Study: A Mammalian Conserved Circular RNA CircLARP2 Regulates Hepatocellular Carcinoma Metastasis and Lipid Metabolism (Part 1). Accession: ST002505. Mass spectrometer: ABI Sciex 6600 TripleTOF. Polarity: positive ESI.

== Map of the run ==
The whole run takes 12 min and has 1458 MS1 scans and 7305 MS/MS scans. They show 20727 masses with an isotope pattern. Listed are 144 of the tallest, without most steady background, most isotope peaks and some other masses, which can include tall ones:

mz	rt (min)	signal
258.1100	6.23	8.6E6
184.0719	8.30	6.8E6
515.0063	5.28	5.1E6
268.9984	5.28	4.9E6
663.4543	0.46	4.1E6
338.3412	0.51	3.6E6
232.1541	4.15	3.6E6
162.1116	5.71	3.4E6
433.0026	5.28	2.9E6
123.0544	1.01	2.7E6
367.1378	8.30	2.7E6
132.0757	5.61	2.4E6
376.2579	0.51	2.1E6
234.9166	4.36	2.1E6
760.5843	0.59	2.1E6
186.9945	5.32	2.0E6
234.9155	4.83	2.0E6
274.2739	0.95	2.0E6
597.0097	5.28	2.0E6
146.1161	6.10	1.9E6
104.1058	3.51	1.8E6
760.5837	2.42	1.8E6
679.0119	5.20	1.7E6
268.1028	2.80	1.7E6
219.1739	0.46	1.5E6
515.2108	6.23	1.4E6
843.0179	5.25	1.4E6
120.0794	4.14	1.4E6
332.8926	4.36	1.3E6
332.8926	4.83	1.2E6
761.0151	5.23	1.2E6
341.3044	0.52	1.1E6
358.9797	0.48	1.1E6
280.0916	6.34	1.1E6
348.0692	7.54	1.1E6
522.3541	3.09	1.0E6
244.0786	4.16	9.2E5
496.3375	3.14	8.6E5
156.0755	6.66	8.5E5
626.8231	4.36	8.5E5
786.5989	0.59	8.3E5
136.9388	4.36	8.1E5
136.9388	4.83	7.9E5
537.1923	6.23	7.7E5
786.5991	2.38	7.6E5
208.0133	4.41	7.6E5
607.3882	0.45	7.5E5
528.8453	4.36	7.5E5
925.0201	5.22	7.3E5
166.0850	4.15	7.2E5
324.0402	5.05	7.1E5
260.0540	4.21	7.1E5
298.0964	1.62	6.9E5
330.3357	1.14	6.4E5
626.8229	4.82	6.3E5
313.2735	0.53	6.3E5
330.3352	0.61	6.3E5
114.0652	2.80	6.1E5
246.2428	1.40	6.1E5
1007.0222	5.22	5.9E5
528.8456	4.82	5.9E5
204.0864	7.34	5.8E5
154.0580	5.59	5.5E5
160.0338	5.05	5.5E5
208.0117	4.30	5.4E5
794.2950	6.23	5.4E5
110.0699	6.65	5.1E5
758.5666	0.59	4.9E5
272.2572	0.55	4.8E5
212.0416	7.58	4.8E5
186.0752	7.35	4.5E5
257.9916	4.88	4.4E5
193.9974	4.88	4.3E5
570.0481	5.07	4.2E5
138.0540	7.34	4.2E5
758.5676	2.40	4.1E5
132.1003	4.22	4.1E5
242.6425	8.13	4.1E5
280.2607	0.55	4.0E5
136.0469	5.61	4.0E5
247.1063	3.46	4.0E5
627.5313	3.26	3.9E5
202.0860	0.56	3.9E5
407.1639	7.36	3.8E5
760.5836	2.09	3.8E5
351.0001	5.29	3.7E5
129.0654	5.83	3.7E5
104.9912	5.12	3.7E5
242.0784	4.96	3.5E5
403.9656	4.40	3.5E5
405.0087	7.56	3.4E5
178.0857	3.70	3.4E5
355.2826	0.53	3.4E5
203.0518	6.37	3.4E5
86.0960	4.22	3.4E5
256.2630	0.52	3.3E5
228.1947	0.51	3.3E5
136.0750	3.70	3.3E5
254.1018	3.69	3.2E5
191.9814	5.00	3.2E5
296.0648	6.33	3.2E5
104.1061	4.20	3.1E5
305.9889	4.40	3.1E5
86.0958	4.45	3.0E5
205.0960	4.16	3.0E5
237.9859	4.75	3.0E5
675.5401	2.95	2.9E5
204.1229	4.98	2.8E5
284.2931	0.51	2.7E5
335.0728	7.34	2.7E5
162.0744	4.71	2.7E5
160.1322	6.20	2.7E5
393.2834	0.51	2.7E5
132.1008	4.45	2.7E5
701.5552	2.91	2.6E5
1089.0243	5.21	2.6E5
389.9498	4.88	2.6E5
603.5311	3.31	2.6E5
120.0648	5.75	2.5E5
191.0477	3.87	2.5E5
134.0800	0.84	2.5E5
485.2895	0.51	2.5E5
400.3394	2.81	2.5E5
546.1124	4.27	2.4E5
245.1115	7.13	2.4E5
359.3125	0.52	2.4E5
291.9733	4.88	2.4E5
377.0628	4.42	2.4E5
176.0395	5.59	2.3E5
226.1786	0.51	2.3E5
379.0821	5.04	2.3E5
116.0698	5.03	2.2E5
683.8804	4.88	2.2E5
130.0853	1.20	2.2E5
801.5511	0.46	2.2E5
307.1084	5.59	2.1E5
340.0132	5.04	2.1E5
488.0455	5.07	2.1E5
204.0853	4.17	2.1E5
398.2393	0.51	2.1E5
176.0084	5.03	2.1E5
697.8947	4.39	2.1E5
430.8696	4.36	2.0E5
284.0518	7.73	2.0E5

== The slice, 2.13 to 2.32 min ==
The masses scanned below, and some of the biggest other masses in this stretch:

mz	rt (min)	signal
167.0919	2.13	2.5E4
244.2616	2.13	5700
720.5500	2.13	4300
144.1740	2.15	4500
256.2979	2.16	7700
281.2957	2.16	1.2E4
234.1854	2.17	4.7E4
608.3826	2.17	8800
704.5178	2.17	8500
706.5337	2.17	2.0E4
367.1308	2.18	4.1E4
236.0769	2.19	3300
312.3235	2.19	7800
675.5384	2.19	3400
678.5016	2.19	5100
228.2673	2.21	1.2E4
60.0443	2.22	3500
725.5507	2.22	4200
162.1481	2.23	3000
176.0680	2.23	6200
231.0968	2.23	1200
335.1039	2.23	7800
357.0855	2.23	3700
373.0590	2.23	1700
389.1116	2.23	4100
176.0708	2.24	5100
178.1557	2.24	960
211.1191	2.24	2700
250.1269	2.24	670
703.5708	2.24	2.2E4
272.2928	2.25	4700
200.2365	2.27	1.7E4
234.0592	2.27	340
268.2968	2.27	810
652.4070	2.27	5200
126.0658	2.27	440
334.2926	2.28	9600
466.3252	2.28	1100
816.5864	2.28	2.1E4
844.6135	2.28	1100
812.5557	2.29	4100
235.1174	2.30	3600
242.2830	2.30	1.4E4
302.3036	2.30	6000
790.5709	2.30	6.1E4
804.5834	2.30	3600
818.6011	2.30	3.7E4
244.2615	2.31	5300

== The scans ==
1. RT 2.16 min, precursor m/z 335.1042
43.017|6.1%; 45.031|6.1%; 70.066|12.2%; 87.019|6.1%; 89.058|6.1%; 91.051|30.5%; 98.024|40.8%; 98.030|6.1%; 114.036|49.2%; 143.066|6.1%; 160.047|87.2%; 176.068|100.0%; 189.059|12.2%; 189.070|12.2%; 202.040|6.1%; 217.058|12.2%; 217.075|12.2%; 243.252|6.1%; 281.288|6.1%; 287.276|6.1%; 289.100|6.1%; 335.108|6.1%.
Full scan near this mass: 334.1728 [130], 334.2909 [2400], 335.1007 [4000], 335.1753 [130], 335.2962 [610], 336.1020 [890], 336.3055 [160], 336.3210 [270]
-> Likely Penicillin G, CC1(C)SC2C(NC(=O)Cc3ccccc3)C(=O)N2C1C(=O)O or a close isomer (C16H18N2O4S, [M+H]+).
Assigned peaks: 335.108: precursor; 289.100: C15H17N2O2S+; 217.075: C15H9N2+; 189.059: C8H13O3S+; 114.036: C5H8NS+; 98.024: C4H4NO2+; 91.051: C2H7N2O2+; 87.019: C2H3N2O2+; 70.066: C4H8N+; 43.017: C2H3O+

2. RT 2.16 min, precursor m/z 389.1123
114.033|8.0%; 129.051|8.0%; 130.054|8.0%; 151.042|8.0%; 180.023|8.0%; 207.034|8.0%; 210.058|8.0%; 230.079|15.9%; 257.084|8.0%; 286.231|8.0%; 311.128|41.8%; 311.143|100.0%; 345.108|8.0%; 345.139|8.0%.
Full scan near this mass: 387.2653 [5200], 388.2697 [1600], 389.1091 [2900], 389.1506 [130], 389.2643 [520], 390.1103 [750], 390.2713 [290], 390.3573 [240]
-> Best ion formula, uncertain: C17H22N2NaO5S+. A better scan would help confirm this. Some main peaks are unassigned, so the spectrum may be mixed.

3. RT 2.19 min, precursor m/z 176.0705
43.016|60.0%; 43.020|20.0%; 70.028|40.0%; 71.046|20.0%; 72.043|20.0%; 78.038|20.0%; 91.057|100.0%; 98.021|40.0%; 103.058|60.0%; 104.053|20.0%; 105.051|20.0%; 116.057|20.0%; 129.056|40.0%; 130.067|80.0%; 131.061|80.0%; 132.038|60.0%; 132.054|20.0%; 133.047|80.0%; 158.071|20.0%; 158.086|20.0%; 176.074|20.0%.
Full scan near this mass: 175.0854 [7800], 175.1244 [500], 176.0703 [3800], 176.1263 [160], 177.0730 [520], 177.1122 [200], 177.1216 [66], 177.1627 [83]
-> The ion is C10H10NO2+. A better scan would help confirm this. Some main peaks are unassigned, so the spectrum may be mixed.

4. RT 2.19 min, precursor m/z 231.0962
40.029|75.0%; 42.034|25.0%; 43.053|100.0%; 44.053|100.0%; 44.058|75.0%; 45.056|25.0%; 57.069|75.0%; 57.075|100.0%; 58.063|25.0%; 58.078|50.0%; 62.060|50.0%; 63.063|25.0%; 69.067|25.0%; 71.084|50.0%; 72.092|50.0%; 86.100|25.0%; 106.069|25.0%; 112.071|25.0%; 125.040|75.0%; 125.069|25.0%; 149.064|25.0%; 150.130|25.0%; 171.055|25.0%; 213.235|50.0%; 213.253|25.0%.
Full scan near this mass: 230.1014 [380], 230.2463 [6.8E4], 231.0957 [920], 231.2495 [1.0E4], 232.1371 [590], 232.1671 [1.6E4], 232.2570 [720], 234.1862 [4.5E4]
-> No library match. No confident formula. Small ions: 62.060 C2H8NO+, 57.069 C4H9+, 43.053 C3H7+, 42.034 C2H4N+. The spectrum may be mixed.

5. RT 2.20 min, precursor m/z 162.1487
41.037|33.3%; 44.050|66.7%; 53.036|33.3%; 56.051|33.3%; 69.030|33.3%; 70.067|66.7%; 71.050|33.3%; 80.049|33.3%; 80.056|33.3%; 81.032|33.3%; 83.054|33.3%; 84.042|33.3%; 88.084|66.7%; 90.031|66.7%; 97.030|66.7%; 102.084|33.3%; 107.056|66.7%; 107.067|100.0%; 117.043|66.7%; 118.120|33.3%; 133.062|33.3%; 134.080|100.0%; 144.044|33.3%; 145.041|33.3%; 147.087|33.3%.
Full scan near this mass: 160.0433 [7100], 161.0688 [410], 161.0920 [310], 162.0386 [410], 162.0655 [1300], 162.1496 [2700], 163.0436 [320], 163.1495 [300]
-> Best ion formula, uncertain: C8H20NO2+. A better scan would help confirm this. Some main peaks are unassigned, so the spectrum may be mixed.

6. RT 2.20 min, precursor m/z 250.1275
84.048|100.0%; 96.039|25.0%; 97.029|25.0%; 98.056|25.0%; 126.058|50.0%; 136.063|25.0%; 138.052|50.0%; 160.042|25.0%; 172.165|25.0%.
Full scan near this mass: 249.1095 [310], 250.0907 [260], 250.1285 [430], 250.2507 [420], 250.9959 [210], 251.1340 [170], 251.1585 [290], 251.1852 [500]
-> Best ion formula, uncertain: C10H20NO6+. The call may need more than this one scan. Some main peaks are unassigned, so the spectrum may be mixed. The spectrum may be mixed.

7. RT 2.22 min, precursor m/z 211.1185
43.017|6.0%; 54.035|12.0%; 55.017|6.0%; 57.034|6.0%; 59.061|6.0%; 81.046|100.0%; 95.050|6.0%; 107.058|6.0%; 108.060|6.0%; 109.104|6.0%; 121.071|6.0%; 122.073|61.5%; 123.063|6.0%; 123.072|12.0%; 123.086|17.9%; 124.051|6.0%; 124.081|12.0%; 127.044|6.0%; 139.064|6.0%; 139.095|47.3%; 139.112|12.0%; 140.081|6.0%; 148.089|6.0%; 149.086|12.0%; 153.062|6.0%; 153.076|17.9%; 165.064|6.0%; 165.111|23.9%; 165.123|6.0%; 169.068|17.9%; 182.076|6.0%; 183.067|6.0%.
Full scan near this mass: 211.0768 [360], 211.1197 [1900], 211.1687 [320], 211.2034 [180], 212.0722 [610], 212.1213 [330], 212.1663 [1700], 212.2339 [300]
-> Best ion formula, uncertain: C9H15N4O2+. The call may need more than this one scan.
Candidates for C9H14N4O2 [M+H]+, with the chance of each: Cc1ncc(CNC(=O)C(C)O)c(N)n1 (in silico): 12%; other: 88%
Assigned peaks: 153.076: C6H9N4O+; 140.081: C6H10N3O+; 95.050: C6H7O+; 81.046: C4H5N2+; 59.061: C2H7N2+; 57.034: C3H5O+; 55.017: C3H3O+; 54.035: C3H4N+

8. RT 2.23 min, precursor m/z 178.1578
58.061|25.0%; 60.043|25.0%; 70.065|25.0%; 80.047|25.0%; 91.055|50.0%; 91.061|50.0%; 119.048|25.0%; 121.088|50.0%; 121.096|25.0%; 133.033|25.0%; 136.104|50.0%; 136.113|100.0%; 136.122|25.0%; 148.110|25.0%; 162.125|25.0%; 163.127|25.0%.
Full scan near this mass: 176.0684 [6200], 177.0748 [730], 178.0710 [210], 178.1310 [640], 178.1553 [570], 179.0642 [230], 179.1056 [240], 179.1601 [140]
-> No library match. No confident formula. Small ions: 70.065 C4H8N+. Commonly read as 70.065 (proline immonium), though other structures fit. The spectrum may be mixed.

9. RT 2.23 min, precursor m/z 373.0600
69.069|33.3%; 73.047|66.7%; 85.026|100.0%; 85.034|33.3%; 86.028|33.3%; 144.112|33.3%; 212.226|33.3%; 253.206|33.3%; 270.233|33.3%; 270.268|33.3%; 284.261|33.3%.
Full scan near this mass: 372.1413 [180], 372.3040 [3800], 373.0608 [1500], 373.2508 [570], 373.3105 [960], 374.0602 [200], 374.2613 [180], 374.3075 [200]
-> Comes out with scan 1, and the two masses fit one molecule, C16H18N2O4S, as [M+H]+ there and [M+K]+ here. The ion is then C16H18KN2O4S+.

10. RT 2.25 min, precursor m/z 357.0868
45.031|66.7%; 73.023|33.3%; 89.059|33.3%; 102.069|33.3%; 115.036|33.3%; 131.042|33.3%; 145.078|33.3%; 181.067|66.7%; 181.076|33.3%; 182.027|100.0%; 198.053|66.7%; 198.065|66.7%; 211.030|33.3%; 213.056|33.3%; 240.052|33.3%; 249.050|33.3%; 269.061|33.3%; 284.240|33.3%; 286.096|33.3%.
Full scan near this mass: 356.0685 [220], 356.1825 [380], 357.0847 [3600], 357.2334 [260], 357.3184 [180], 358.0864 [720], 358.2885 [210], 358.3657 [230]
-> Comes out with scan 1, and the two masses fit one molecule, C16H18N2O4S, as [M+H]+ there and [M+Na]+ here. Tentatively Penicillin G, CC1(C)SC2C(NC(=O)Cc3ccccc3)C(=O)N2C1C(=O)O or a related isomer (C16H18N2O4S, [M+Na]+).
Assigned peaks: 249.050: C14H10NaO3+; 211.030: C10H8N2NaS+; 182.027: C8H8NO2S+; 145.078: C6H13N2S+; 131.042: C2H8N2NaO3+; 115.036: C3H8NaO3+

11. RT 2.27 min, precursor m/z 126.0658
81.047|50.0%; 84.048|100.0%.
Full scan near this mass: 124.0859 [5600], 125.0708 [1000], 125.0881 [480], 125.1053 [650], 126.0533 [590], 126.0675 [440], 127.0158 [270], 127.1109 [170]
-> The ion is C5H8N3O+. A better scan would help confirm this. Some main peaks are unassigned, so the spectrum may be mixed. The spectrum may be mixed.

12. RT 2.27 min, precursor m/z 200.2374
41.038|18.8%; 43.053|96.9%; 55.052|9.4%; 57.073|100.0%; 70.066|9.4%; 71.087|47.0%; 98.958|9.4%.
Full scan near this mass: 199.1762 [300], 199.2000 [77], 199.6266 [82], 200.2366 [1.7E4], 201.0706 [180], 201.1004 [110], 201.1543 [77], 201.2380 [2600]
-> The ion is C13H30N+. A better scan would help confirm this. Some main peaks are unassigned, so the spectrum may be mixed.

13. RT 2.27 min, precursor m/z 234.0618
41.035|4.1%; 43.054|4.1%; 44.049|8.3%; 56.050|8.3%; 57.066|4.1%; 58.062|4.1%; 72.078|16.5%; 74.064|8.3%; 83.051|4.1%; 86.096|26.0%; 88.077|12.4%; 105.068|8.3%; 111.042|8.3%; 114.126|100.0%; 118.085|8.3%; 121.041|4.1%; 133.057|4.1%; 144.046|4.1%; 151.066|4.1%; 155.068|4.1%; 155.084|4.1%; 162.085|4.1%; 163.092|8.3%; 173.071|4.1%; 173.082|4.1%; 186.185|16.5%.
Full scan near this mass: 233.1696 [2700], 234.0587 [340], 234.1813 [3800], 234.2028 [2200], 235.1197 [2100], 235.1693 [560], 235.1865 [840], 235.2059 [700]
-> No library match. No confident formula. Small ions: 118.085 C5H12NO2+, 86.096 C5H12N+, 56.050 C3H6N+, 44.049 C2H6N+. Commonly read as 86.096 (leucine or isoleucine immonium), though other structures fit.

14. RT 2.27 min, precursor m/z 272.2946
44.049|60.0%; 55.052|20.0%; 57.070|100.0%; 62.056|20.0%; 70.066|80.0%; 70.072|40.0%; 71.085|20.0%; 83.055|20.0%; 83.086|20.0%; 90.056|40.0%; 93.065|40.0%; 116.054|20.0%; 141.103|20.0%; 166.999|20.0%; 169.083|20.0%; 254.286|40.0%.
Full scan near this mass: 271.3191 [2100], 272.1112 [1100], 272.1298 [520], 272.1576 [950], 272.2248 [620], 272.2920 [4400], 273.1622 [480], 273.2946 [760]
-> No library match. Candidate ion formulas, none certain: C17H38NO+, score 0.68. Top candidate: [M+H]+ of C17H37NO. Assuming C17H38NO+: assigned ions: 83.086 C6H11+, 71.085 C5H11+, 70.066 C4H8N+, 57.070 C4H9+, 44.049 C2H6N+.

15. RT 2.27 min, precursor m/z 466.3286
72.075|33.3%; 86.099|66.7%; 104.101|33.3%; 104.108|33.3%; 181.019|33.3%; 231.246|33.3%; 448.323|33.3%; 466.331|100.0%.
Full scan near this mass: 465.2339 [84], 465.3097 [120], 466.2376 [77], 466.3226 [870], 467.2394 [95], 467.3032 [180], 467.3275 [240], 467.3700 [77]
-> Best ion formula, uncertain: C23H49NO6P+.

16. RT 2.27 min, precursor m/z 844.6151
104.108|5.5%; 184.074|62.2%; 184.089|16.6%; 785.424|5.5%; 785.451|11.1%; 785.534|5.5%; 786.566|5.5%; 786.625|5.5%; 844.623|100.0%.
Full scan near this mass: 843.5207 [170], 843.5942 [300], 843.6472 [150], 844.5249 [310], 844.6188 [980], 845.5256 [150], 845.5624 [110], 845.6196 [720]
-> Level 3: PC O-42:8 | C50H86NO7P | [M+H]+.

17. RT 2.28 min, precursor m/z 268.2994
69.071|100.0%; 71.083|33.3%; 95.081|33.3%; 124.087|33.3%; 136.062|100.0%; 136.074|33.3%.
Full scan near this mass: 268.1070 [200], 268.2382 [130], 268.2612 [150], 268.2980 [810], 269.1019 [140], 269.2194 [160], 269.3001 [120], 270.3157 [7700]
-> Best ion formula, uncertain: C18H38N+. Some main peaks are unassigned, so the spectrum may be mixed.

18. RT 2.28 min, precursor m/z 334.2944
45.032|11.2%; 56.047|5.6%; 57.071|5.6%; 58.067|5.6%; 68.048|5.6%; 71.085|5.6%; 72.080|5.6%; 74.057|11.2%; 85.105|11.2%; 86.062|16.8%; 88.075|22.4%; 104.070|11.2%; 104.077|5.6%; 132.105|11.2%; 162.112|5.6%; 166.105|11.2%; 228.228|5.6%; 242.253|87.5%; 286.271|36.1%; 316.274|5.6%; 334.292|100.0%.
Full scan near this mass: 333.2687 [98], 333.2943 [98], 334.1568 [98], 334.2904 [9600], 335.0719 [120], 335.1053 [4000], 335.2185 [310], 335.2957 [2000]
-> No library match. No confident formula. Small ions: 104.070 C4H10NO2+, 88.075 C4H10NO+, 72.080 C4H10N+, 71.085 C5H11+, 57.071 C4H9+, 45.032 C2H5O+.

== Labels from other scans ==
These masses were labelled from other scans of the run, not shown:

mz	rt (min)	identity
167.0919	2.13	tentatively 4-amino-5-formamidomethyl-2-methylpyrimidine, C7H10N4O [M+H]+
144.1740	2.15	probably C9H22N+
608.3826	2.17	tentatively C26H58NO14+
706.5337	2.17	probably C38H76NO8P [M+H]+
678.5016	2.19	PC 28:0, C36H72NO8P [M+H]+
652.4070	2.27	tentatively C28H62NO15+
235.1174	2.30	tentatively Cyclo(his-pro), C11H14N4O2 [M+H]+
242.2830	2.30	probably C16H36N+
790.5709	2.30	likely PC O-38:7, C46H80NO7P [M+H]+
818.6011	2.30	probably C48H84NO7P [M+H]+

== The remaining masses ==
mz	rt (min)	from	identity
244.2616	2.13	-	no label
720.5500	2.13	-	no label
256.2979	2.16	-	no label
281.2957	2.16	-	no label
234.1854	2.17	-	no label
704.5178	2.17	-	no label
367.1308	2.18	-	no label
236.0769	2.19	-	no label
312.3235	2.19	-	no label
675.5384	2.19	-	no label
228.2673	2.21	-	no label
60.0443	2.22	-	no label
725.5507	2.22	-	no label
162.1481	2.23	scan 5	tentatively C8H20NO2+ (the spectrum may be mixed)
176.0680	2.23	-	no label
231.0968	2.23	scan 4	no label
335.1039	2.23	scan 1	likely Penicillin G or an isomer, C16H18N2O4S [M+H]+
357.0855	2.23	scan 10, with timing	probably [M+Na]+ of the molecule that gives 335.1039 (likely Penicillin G or an isomer)
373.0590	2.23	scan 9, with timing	probably [M+K]+ of the molecule that gives 335.1039 (likely Penicillin G or an isomer)
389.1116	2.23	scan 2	tentatively C17H22N2NaO5S+ (the spectrum may be mixed)
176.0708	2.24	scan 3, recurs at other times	probably C10H10NO2+ (the spectrum may be mixed) (perhaps background, or a peak's tail)
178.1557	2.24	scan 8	no label
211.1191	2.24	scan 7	tentatively C9H15N4O2+
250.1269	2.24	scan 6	tentatively C10H20NO6+ (the spectrum may be mixed)
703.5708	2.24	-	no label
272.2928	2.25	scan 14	no label
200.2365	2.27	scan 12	probably C13H30N+ (the spectrum may be mixed)
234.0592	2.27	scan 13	no label
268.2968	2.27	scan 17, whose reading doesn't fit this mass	no label
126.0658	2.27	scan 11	probably C5H8N3O+ (the spectrum may be mixed)
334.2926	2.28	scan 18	no label
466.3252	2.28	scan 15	tentatively C23H49NO6P+
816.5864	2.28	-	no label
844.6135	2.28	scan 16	PC O-42:8, C50H86NO7P [M+H]+
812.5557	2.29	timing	probably [M+Na]+ of the molecule that gives 790.5709 (likely PC O-38:7)
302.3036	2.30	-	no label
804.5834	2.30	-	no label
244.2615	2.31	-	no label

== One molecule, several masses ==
- At 2.23 min, 3 masses probably come from one molecule, likely Penicillin G or an isomer (C16H18N2O4S): 335.1039 [M+H]+, 357.0855 [M+Na]+ and 373.0590 [M+K]+.
- At 2.30 min, 2 masses probably come from one molecule, likely PC O-38:7 (C46H80NO7P): 790.5709 [M+H]+ and 812.5557 [M+Na]+.